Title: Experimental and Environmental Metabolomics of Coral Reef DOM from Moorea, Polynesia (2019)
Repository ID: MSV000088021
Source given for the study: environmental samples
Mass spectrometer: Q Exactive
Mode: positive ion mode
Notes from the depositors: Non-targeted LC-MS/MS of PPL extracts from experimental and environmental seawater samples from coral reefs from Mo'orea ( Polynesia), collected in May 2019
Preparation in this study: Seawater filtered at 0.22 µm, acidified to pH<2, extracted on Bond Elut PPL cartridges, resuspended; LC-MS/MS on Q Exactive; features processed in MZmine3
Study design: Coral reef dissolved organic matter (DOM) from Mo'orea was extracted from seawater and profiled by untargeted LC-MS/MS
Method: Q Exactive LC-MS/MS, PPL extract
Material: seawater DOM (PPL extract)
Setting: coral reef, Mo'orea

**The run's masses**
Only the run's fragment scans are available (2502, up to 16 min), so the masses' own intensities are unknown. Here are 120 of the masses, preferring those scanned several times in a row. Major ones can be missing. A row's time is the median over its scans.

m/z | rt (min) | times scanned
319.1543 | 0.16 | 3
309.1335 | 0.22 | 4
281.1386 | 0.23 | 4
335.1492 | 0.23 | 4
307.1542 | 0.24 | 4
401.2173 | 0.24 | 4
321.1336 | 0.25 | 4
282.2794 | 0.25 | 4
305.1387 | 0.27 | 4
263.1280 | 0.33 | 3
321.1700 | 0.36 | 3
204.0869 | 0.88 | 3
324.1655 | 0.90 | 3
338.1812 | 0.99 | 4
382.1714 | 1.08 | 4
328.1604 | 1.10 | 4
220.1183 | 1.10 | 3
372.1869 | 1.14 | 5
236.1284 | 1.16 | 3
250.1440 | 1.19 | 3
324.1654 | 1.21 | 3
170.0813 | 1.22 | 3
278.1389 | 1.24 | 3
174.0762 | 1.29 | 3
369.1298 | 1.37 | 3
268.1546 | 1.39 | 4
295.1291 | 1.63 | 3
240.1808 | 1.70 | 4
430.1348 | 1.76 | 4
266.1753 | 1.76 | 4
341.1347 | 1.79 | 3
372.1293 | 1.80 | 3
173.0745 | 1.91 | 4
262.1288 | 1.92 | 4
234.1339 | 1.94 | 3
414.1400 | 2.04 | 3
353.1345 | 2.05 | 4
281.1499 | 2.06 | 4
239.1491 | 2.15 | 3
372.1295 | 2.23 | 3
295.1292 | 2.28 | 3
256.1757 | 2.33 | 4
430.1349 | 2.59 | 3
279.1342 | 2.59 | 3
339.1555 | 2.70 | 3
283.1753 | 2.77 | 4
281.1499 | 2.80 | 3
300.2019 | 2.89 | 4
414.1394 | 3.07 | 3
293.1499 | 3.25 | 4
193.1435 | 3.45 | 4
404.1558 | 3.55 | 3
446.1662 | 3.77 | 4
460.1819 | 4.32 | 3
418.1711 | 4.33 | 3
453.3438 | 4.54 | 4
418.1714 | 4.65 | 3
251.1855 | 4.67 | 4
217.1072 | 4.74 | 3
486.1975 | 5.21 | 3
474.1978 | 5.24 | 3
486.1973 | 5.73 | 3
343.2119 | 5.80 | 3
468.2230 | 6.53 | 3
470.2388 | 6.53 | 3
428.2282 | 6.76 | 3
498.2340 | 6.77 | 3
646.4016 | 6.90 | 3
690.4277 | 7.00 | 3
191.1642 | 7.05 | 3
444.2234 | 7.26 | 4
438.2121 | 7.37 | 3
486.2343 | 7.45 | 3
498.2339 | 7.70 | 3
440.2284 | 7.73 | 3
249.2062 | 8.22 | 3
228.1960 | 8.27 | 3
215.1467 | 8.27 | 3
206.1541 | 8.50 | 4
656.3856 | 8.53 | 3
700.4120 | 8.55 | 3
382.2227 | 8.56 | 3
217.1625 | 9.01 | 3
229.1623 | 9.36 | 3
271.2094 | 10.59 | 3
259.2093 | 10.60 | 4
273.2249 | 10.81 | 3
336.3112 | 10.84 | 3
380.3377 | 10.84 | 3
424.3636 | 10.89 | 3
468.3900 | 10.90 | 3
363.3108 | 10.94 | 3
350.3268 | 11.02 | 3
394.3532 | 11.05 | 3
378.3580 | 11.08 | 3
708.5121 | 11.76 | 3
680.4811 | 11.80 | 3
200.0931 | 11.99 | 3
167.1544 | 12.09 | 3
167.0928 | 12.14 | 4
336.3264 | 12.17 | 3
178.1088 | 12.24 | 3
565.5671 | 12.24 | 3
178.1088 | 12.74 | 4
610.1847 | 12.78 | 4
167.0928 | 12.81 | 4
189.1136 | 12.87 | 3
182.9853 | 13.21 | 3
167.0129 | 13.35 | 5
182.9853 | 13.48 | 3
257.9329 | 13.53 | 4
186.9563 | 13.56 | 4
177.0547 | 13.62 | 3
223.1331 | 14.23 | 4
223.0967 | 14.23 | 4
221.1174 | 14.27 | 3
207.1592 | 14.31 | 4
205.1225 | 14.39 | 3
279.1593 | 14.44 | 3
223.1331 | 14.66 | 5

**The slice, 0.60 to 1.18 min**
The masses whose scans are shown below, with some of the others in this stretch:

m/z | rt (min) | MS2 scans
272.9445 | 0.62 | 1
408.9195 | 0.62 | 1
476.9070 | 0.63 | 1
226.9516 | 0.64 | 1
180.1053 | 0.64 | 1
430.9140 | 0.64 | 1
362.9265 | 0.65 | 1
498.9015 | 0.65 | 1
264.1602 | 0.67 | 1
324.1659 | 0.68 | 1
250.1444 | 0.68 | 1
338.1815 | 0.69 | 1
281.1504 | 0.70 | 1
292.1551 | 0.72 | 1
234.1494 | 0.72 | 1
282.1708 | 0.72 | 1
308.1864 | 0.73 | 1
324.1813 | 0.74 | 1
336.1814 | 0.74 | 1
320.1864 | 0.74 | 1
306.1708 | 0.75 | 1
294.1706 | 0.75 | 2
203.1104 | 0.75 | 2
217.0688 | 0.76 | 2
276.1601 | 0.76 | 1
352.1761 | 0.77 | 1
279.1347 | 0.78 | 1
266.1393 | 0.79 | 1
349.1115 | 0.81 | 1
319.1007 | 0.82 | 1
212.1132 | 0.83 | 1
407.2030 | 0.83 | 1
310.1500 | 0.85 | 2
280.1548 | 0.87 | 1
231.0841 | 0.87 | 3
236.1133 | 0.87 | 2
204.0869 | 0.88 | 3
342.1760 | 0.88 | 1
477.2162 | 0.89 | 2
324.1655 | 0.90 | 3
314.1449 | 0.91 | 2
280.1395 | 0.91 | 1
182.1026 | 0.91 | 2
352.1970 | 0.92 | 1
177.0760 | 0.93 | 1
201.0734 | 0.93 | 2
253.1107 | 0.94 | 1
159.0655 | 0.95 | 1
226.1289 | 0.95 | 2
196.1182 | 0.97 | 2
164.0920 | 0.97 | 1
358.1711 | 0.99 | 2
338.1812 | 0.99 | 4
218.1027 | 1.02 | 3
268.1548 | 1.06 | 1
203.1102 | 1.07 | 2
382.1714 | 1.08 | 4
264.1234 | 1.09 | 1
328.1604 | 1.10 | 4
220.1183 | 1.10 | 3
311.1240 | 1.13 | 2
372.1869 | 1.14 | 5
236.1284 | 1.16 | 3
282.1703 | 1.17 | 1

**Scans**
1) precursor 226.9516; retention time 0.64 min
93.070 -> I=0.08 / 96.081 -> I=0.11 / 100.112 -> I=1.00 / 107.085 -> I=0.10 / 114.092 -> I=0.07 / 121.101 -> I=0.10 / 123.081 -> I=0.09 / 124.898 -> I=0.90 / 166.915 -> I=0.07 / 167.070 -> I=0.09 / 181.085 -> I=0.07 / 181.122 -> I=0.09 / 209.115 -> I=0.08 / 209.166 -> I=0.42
Likely salt cluster ion. This scan alone may not settle the call.

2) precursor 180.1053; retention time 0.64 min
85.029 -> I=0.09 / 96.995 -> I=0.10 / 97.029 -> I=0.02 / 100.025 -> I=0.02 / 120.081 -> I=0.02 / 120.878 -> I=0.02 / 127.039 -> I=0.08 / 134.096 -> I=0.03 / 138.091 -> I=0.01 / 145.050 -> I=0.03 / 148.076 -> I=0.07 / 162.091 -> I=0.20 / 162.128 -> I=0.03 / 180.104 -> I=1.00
Not annotated.

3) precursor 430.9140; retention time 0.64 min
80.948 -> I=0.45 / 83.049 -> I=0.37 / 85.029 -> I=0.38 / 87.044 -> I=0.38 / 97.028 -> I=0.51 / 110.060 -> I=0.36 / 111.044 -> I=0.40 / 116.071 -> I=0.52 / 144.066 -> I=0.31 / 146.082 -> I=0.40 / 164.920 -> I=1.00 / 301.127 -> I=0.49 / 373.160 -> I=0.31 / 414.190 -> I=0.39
Likely salt cluster ion. This scan alone may not settle the call.

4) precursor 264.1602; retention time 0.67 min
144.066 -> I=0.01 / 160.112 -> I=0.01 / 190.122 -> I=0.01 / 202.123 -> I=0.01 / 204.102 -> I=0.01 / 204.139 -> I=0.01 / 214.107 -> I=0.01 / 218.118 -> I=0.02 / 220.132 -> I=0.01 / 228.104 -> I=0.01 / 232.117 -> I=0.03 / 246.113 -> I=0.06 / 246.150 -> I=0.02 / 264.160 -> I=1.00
Best ion formula, uncertain: C15H22NO3+.

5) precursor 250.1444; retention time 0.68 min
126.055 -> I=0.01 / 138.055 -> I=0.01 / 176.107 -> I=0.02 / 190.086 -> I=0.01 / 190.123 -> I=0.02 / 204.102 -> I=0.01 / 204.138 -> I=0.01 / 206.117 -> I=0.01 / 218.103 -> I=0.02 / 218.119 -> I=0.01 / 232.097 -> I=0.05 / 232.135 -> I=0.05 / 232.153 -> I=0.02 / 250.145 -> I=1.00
The ion is C14H20NO3+.
Peak formulas, by exact mass: 126.055: C6H8NO2+ (loss of C8H12O) | 138.055: C7H8NO2+ (loss of C7H12O) | 176.107: C11H14NO+ (loss of C3H6O2) | 190.086: C11H12NO2+ (loss of C3H8O) | 190.123: C12H16NO+ (loss of C2H4O2) | 204.102: C12H14NO2+ (loss of C2H6O) | 204.138: C13H18NO+ (loss of CH2O2) | 206.117: C12H16NO2+ (loss of C2H4O) | 250.145: C14H20NO3+ (precursor)

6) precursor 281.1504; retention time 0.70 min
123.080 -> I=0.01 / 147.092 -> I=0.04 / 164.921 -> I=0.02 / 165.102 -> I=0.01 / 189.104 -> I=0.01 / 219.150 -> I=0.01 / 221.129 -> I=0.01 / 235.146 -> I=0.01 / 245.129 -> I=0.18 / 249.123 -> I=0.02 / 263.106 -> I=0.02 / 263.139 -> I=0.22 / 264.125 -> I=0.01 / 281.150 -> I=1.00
The ion is C14H21N2O4+.
Peak formulas, by exact mass: 147.092: C9H11N2+ (loss of C5H10O4) | 165.102: C9H13N2O+ (loss of C5H8O3) | 219.150: C13H19N2O+ (loss of CH2O3) | 221.129: C12H17N2O2+ (loss of C2H4O2) | 245.129: C14H17N2O2+ (loss of 2 H2O) | 249.123: C13H17N2O3+ (loss of CH4O) | 263.139: C14H19N2O3+ (loss of H2O) | 281.150: C14H21N2O4+ (precursor)

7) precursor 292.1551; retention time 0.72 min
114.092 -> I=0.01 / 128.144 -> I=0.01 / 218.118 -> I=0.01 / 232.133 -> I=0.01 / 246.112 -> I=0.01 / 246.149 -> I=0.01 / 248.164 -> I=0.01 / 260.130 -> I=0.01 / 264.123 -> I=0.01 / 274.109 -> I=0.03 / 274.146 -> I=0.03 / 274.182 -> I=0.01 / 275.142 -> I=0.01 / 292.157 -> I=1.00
Losses from the precursor: C2H4 to 264.123, CH4O to 260.130, CH2O2 to 246.149, C2H4O2 to 232.133. Fragments with one fitting formula: 128.144 C8H18N+, 114.092 C6H12NO+.

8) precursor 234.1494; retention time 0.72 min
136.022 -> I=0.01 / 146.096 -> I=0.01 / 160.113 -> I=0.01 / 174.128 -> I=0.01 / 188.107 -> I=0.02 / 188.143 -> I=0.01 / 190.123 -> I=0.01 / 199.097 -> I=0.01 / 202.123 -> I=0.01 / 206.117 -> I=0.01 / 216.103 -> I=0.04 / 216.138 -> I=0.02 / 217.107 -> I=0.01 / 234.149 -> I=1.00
The ion is C14H20NO2+.
Peak formulas, by exact mass: 146.096: C10H12N+ (loss of C4H8O2) | 160.113: C11H14N+ (loss of C3H6O2) | 174.128: C12H16N+ (loss of C2H4O2) | 188.107: C12H14NO+ (loss of C2H6O) | 188.143: C13H18N+ (loss of CH2O2) | 190.123: C12H16NO+ (loss of C2H4O) | 202.123: C13H16NO+ (loss of CH4O) | 206.117: C12H16NO2+ (loss of C2H4) | 216.138: C14H18NO+ (loss of H2O) | 234.149: C14H20NO2+ (precursor)

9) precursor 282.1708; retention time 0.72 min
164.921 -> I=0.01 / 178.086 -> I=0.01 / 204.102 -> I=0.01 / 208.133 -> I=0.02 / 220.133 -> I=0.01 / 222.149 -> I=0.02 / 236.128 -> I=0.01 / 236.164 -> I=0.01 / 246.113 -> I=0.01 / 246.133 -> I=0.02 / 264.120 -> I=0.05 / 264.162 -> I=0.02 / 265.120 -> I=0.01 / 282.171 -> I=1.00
Best ion formula, uncertain: C15H24NO4+.
Peak formulas, by exact mass: 178.086: C10H12NO2+ (loss of C5H12O2) | 204.102: C12H14NO2+ | 208.133: C12H18NO2+ (loss of C3H6O2) | 220.133: C13H18NO2+ (loss of C2H6O2) | 222.149: C13H20NO2+ (loss of C2H4O2) | 236.128: C13H18NO3+ (loss of C2H6O) | 236.164: C14H22NO2+ (loss of CH2O2) | 282.171: C15H24NO4+ (precursor)

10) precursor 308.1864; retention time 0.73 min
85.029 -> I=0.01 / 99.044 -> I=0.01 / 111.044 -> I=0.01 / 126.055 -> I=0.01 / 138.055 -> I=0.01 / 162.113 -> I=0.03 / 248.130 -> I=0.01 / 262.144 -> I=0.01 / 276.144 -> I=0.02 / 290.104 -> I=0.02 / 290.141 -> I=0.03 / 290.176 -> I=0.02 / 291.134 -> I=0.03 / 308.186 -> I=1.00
Best ion formula, uncertain: C17H26NO4+. This scan alone may not settle the call.
Peak formulas, by exact mass: 85.029: C4H5O2+ | 99.044: C5H7O2+ | 111.044: C6H7O2+ (loss of C11H19NO2) | 126.055: C6H8NO2+ (loss of C11H18O2) | 138.055: C7H8NO2+ (loss of C10H18O2) | 162.113: C7H16NO3+ (loss of C10H10O) | 262.144: C15H20NO3+ (loss of C2H6O) | 290.176: C17H24NO3+ (loss of H2O) | 308.186: C17H26NO4+ (precursor)

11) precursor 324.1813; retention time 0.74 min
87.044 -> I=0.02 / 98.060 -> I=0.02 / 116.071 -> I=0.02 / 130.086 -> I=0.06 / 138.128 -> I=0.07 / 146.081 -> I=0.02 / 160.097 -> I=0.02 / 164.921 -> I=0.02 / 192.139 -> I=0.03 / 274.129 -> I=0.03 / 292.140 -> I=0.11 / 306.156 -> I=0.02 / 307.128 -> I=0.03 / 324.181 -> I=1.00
Best ion formula, uncertain: C17H26NO5+. This scan alone may not settle the call.
Peak formulas, by exact mass: 87.044: C4H7O2+ | 160.097: C7H14NO3+ (loss of C10H12O2) | 192.139: C12H18NO+ (loss of C5H8O4) | 324.181: C17H26NO5+ (precursor)

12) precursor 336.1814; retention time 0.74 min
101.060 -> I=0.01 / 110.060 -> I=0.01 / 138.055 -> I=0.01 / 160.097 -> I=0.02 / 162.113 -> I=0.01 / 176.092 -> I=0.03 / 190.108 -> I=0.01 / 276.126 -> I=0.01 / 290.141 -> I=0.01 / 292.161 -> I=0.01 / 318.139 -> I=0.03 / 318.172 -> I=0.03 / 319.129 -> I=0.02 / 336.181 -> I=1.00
C18H26NO5+; most likely C18H25NO5 as [M+H]+. No structure assigned. This scan alone may not settle the call.
Peak formulas, by exact mass: 101.060: C5H9O2+ | 110.060: C6H8NO+ | 138.055: C7H8NO2+ (loss of C11H18O3) | 160.097: C7H14NO3+ (loss of C11H12O2) | 162.113: C7H16NO3+ (loss of C11H10O2) | 176.092: C7H14NO4+ (loss of C11H12O) | 190.108: C8H16NO4+ (loss of C10H10O) | 336.181: C18H26NO5+ (precursor)

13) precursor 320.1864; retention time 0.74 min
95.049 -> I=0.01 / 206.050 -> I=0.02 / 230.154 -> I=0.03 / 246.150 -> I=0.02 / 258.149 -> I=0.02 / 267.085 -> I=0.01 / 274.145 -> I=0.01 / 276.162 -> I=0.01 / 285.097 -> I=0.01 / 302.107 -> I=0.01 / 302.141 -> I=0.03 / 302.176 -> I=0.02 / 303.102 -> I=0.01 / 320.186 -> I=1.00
Best ion formula, uncertain: C18H26NO4+. This scan alone may not settle the call.
Peak formulas, by exact mass: 95.049: C6H7O+ | 230.154: C15H20NO+ (loss of C3H6O3) | 246.150: C15H20NO2+ (loss of C3H6O2) | 258.149: C16H20NO2+ (loss of C2H6O2) | 302.176: C18H24NO3+ (loss of H2O) | 320.186: C18H26NO4+ (precursor)

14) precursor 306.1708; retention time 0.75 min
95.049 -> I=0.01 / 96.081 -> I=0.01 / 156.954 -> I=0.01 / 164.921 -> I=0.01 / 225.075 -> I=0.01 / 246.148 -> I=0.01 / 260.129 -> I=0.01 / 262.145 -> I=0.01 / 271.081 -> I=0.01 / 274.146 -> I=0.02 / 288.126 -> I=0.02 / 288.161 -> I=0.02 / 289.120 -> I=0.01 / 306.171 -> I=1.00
The ion is C17H24NO4+.
Peak formulas, by exact mass: 95.049: C6H7O+ | 96.081: C6H10N+ | 246.148: C15H20NO2+ (loss of C2H4O2) | 260.129: C15H18NO3+ (loss of C2H6O) | 262.145: C15H20NO3+ (loss of C2H4O) | 306.171: C17H24NO4+ (precursor)

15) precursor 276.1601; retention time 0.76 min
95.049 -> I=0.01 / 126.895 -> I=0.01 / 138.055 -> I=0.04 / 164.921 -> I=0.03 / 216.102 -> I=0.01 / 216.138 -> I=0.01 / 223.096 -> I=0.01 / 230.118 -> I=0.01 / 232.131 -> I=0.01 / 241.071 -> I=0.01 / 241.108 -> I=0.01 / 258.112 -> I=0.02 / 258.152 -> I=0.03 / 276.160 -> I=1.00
The ion is C16H22NO3+.
Peak formulas, by exact mass: 95.049: C6H7O+ (loss of C10H15NO2) | 138.055: C7H8NO2+ (loss of C9H14O) | 216.102: C13H14NO2+ (loss of C3H8O) | 216.138: C14H18NO+ (loss of C2H4O2) | 230.118: C14H16NO2+ (loss of C2H6O) | 276.160: C16H22NO3+ (precursor)

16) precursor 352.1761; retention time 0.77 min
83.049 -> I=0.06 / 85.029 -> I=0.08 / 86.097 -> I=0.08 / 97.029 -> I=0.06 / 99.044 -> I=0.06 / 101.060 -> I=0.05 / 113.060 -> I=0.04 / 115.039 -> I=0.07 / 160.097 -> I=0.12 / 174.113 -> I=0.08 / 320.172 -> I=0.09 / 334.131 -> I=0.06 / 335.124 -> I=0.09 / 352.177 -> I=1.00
Best ion formula, uncertain: C18H26NO6+. This scan alone may not settle the call.
Peak formulas, by exact mass: 83.049: C5H7O+ | 85.029: C4H5O2+ | 86.097: C5H12N+ | 97.029: C5H5O2+ | 99.044: C5H7O2+ | 101.060: C5H9O2+ | 113.060: C6H9O2+ | 115.039: C5H7O3+ | 160.097: C7H14NO3+ (loss of C11H12O3) | 174.113: C8H16NO3+ (loss of C10H10O3) | 352.177: C18H26NO6+ (precursor)

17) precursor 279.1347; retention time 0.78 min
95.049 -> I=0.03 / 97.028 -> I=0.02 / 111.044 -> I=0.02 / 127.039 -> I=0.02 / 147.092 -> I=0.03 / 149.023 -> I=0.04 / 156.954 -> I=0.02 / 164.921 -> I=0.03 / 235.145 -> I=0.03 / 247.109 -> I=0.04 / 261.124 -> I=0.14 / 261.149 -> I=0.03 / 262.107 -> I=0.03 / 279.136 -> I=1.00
The ion is C14H19N2O4+. This scan alone may not settle the call.
Peak formulas, by exact mass: 95.049: C6H7O+ (loss of C8H12N2O3) | 97.028: C5H5O2+ (loss of C9H14N2O2) | 111.044: C6H7O2+ (loss of C8H12N2O2) | 127.039: C6H7O3+ (loss of C8H12N2O) | 147.092: C9H11N2+ (loss of C5H8O4) | 149.023: C8H5O3+ (loss of C6H14N2O) | 235.145: C13H19N2O2+ (loss of CO2) | 247.109: C13H15N2O3+ (loss of CH4O) | 261.124: C14H17N2O3+ (loss of H2O) | 262.107: C14H16NO4+ (loss of NH3) | 279.136: C14H19N2O4+ (precursor)

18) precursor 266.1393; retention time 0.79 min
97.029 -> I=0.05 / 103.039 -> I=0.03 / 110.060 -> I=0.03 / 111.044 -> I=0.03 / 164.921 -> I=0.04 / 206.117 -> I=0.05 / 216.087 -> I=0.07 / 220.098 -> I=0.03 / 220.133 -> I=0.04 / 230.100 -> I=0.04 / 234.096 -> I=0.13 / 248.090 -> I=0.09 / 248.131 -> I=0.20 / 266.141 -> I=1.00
Losses from the precursor: CH2O2 to 220.133, C2H6O to 220.098. Fragments with one fitting formula: 111.044 C6H7O2+, 110.060 C6H8NO+, 103.039 C4H7O3+, 97.029 C5H5O2+.

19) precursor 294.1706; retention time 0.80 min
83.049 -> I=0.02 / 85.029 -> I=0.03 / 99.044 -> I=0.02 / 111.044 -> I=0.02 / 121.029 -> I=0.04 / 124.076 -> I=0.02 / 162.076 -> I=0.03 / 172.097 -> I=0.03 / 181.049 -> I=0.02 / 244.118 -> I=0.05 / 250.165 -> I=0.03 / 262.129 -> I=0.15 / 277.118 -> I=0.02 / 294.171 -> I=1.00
Best ion formula, uncertain: C16H24NO4+.
Peak formulas, by exact mass: 83.049: C5H7O+ | 85.029: C4H5O2+ | 99.044: C5H7O2+ (loss of C11H17NO2) | 111.044: C6H7O2+ (loss of C10H17NO2) | 121.029: C7H5O2+ (loss of C9H19NO2) | 124.076: C7H10NO+ (loss of C9H14O3) | 162.076: C6H12NO4+ (loss of C10H12) | 172.097: C8H14NO3+ (loss of C8H10O) | 181.049: C9H9O4+ (loss of C7H15N) | 294.171: C16H24NO4+ (precursor)

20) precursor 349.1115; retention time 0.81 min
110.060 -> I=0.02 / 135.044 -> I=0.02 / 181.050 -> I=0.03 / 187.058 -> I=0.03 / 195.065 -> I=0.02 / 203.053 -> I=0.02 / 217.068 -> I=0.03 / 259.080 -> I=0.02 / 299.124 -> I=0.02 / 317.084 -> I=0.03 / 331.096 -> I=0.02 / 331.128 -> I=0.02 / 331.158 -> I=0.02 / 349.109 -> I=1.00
Losses from the precursor: C5H8O4 to 217.068, C6H10O4 to 203.053, C6H10O5 to 187.058. Fragments with one fitting formula: 110.060 C6H8NO+.

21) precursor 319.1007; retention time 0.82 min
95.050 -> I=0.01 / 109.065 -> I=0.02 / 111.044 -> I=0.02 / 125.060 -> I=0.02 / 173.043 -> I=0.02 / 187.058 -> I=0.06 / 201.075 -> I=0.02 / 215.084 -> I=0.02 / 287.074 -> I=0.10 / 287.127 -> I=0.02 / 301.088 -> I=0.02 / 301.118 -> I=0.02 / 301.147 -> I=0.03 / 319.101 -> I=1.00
Best ion formula, uncertain: C11H20NaO9+. This scan alone may not settle the call.
Peak formulas, by exact mass: 95.050: C6H7O+ | 109.065: C7H9O+ | 111.044: C6H7O2+ | 125.060: C7H9O2+ | 173.043: C5H10NaO5+ (loss of C6H10O4) | 187.058: C6H12NaO5+ (loss of C5H8O4) | 287.074: C10H16NaO8+ (loss of CH4O) | 319.101: C11H20NaO9+ (precursor)

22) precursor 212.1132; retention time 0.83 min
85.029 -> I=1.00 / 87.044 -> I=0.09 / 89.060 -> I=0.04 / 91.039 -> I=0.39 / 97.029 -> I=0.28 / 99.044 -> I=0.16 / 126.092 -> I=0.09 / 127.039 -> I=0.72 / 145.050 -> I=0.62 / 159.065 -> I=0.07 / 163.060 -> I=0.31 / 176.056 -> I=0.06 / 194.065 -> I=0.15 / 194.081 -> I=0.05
[M+NH4]+ of C7H14O6; a weak lead is Methyl beta-galactoside, COC1OC(CO)C(O)C(O)C1O or something close to it. Class: Organooxygen compounds.
Peak formulas, by exact mass: 85.029: C4H5O2+ | 87.044: C4H7O2+ | 89.060: C4H9O2+ (loss of C3H9NO4) | 91.039: C3H7O3+ (loss of C4H11NO3) | 97.029: C5H5O2+ | 99.044: C5H7O2+ | 127.039: C6H7O3+ | 145.050: C6H9O4+ | 159.065: C7H11O4+ (loss of 2 H2O + NH3) | 163.060: C6H11O5+

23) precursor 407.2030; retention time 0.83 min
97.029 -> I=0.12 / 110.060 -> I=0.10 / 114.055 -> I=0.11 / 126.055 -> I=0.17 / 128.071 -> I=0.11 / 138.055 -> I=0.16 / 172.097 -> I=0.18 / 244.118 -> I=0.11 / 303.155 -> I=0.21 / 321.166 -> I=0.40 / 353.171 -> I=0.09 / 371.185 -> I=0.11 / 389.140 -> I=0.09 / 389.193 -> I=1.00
Losses from the precursor: H2O to 389.193. Tentative formulas, best first: C17H31N2O9+, score 0.87. Top candidate: [M+H]+ of C17H30N2O9. If C17H31N2O9+: fragment formulas: 389.193 C17H29N2O8+, 353.171 C17H25N2O6+, 321.166 C13H25N2O7+, 303.155 C13H23N2O6+, 244.118 C11H18NO5+, 172.097 C8H14NO3+, 138.055 C7H8NO2+, 128.071 C6H10NO2+, 126.055 C6H8NO2+, 114.055 C5H8NO2+, 110.060 C6H8NO+, 97.029 C5H5O2+.

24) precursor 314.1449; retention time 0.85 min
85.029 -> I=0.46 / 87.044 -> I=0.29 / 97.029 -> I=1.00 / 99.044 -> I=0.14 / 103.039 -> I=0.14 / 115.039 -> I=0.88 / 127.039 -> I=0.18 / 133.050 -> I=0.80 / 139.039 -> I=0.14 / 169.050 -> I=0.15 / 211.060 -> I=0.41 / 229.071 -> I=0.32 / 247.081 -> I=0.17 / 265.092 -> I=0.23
C11H24NO9+; most likely C11H20O9 as [M+NH4]+. No structure assigned. Class: Organooxygen compounds.
Peak formulas, by exact mass: 85.029: C4H5O2+ | 87.044: C4H7O2+ | 97.029: C5H5O2+ | 99.044: C5H7O2+ | 103.039: C4H7O3+ | 115.039: C5H7O3+ | 127.039: C6H7O3+ | 133.050: C5H9O4+ (loss of C6H15NO5) | 139.039: C7H7O3+ | 169.050: C8H9O4+ | 211.060: C10H11O5+ | 229.071: C10H13O6+ | 265.092: C10H17O8+

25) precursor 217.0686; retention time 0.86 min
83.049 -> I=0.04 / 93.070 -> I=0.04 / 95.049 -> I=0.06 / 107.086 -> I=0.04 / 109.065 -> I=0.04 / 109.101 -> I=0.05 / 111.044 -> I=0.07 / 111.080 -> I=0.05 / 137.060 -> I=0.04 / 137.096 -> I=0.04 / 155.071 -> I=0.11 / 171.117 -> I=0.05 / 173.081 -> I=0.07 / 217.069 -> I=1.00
Comes out with scan 22, and together they fit one molecule, C7H14O6, as [M+NH4]+ there and [M+Na]+ here. The ion is then C7H14NaO6+.

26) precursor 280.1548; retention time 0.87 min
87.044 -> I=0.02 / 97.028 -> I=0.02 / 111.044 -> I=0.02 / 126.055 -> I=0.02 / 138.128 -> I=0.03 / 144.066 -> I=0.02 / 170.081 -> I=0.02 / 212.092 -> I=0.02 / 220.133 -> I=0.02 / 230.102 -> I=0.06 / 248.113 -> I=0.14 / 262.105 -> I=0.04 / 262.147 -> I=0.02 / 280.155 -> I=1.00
The ion is C15H22NO4+. This scan alone may not settle the call.
Peak formulas, by exact mass: 87.044: C4H7O2+ (loss of C11H15NO2) | 97.028: C5H5O2+ (loss of C10H17NO2) | 111.044: C6H7O2+ (loss of C9H15NO2) | 126.055: C6H8NO2+ (loss of C9H14O2) | 138.128: C9H16N+ (loss of C6H6O4) | 144.066: C6H10NO3+ (loss of C9H12O) | 170.081: C8H12NO3+ (loss of C7H10O) | 212.092: C10H14NO4+ (loss of C5H8) | 220.133: C13H18NO2+ (loss of C2H4O2) | 280.155: C15H22NO4+ (precursor)

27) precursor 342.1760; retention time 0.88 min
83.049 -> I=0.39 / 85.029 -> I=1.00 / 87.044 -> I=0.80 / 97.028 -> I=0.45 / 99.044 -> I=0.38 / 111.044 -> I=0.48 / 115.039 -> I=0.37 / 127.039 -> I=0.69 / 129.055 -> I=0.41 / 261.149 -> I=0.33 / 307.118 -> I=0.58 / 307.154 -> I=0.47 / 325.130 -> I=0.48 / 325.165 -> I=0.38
C13H28NO9+; most likely C13H24O9 as [M+NH4]+. No structure assigned. This scan alone may not settle the call.
Peak formulas, by exact mass: 83.049: C5H7O+ | 85.029: C4H5O2+ | 87.044: C4H7O2+ | 97.028: C5H5O2+ | 99.044: C5H7O2+ | 111.044: C6H7O2+ | 115.039: C5H7O3+ | 127.039: C6H7O3+ | 129.055: C6H9O3+

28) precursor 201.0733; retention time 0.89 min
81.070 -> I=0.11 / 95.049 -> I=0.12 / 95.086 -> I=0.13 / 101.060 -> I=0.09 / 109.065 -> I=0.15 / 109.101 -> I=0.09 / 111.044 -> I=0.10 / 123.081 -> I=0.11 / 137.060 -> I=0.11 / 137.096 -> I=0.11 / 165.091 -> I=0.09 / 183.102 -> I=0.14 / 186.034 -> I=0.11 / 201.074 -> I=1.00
C7H14NaO5+; most likely C7H14O5 as [M+Na]+. No structure assigned. This scan alone may not settle the call.
Peak formulas, by exact mass: 81.070: C6H9+ | 95.049: C6H7O+ | 101.060: C5H9O2+ (loss of C2H5NaO3) | 109.065: C7H9O+ | 111.044: C6H7O2+ | 201.074: C7H14NaO5+ (precursor)

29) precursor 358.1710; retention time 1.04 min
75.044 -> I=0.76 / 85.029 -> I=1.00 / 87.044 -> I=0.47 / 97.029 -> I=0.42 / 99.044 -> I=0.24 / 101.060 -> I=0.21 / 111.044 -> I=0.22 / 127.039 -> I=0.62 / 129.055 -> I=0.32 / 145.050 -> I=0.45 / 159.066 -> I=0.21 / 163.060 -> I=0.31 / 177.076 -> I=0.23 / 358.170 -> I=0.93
C13H28NO10+; most likely C13H24O10 as [M+NH4]+. No structure assigned. Class: Organooxygen compounds.
Peak formulas, by exact mass: 75.044: C3H7O2+ | 85.029: C4H5O2+ | 87.044: C4H7O2+ | 97.029: C5H5O2+ | 99.044: C5H7O2+ | 101.060: C5H9O2+ | 111.044: C6H7O2+ | 127.039: C6H7O3+ | 129.055: C6H9O3+ | 145.050: C6H9O4+ | 159.066: C7H11O4+ | 163.060: C6H11O5+ (loss of C7H17NO5) | 177.076: C7H13O5+ (loss of C6H15NO5) | 358.170: C13H28NO10+ (precursor)

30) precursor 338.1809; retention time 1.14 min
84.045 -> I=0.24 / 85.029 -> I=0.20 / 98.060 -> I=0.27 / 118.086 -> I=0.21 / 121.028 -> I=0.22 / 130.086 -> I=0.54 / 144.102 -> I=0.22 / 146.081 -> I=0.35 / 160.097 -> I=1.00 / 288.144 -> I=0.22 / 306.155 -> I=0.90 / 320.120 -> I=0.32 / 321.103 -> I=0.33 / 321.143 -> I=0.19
C14H28NO8+; most likely C14H27NO8 as [M+H]+. No structure assigned. Class: Organooxygen compounds.
Peak formulas, by exact mass: 84.045: C4H6NO+ | 85.029: C4H5O2+ | 98.060: C5H8NO+ | 118.086: C5H12NO2+ | 121.028: C7H5O2+ | 130.086: C6H12NO2+ | 144.102: C7H14NO2+ (loss of C7H14O6) | 146.081: C6H12NO3+ (loss of C8H16O5) | 160.097: C7H14NO3+ (loss of C7H14O5) | 288.144: C13H22NO6+ | 306.155: C13H24NO7+ (loss of CH4O)

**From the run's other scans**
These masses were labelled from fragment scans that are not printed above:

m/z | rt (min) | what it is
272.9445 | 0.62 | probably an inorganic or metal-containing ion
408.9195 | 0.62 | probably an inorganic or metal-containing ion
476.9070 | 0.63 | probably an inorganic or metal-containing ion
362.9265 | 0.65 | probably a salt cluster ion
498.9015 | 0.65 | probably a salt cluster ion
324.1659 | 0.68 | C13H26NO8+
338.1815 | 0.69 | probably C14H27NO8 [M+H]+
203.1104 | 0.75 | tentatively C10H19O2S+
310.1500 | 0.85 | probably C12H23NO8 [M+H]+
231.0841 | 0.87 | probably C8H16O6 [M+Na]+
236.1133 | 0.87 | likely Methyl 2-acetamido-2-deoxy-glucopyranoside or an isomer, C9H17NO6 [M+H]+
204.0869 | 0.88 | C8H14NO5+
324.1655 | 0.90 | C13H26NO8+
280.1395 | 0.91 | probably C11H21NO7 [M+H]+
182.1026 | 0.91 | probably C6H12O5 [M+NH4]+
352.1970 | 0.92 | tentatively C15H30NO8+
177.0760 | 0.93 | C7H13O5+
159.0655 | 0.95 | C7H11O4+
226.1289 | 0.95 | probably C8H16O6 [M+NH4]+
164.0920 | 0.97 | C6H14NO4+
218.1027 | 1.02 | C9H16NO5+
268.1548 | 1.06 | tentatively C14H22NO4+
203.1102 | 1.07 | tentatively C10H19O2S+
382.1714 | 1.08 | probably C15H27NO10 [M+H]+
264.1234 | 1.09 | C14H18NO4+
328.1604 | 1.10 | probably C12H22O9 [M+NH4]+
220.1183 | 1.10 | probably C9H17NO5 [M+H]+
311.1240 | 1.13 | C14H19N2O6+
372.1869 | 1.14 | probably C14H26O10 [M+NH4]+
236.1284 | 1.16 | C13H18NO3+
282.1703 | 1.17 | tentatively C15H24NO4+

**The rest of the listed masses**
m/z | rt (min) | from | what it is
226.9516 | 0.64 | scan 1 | probably a salt cluster ion
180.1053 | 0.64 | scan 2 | unknown
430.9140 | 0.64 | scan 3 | probably a salt cluster ion
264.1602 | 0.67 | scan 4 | tentatively C15H22NO3+
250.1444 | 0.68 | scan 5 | C14H20NO3+
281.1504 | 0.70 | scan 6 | C14H21N2O4+
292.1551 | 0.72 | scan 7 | unknown
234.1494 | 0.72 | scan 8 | C14H20NO2+
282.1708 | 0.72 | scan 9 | tentatively C15H24NO4+
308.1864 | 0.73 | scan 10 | tentatively C17H26NO4+
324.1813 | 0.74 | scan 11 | tentatively C17H26NO5+
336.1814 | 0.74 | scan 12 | probably C18H25NO5 [M+H]+
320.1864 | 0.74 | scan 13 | tentatively C18H26NO4+
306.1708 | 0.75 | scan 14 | C17H24NO4+
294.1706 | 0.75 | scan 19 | tentatively C16H24NO4+
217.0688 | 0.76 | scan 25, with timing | probably [M+Na]+ of the molecule that gives 212.1132 (tentatively Methyl beta-galactoside or an isomer)
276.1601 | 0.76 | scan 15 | C16H22NO3+
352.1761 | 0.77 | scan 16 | tentatively C18H26NO6+
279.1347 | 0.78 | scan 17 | probably C14H19N2O4+
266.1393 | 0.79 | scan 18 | unknown
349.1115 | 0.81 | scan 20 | unknown
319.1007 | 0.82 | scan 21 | tentatively C11H20NaO9+
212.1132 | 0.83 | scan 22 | tentatively Methyl beta-galactoside or an isomer, C7H14O6 [M+NH4]+
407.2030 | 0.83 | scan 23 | unknown
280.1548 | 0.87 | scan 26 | probably C15H22NO4+
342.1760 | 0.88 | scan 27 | probably C13H24O9 [M+NH4]+
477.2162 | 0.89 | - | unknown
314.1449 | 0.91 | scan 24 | probably C11H20O9 [M+NH4]+
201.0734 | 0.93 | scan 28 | probably C7H14O5 [M+Na]+
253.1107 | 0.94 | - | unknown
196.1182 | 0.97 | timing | probably [M+NH4]+ of the molecule that gives 201.0734 (C7H14O5)
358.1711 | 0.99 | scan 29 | probably C13H24O10 [M+NH4]+
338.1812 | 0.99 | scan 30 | probably C14H27NO8 [M+H]+

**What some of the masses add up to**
- At 0.83 min, 2 masses probably come from one molecule, tentatively Methyl beta-galactoside or an isomer (C7H14O6): 212.1132 [M+NH4]+ and 217.0688 [M+Na]+.
- At 0.93 min, 2 masses probably come from one molecule, C7H14O5: 201.0734 [M+Na]+ and 196.1182 [M+NH4]+.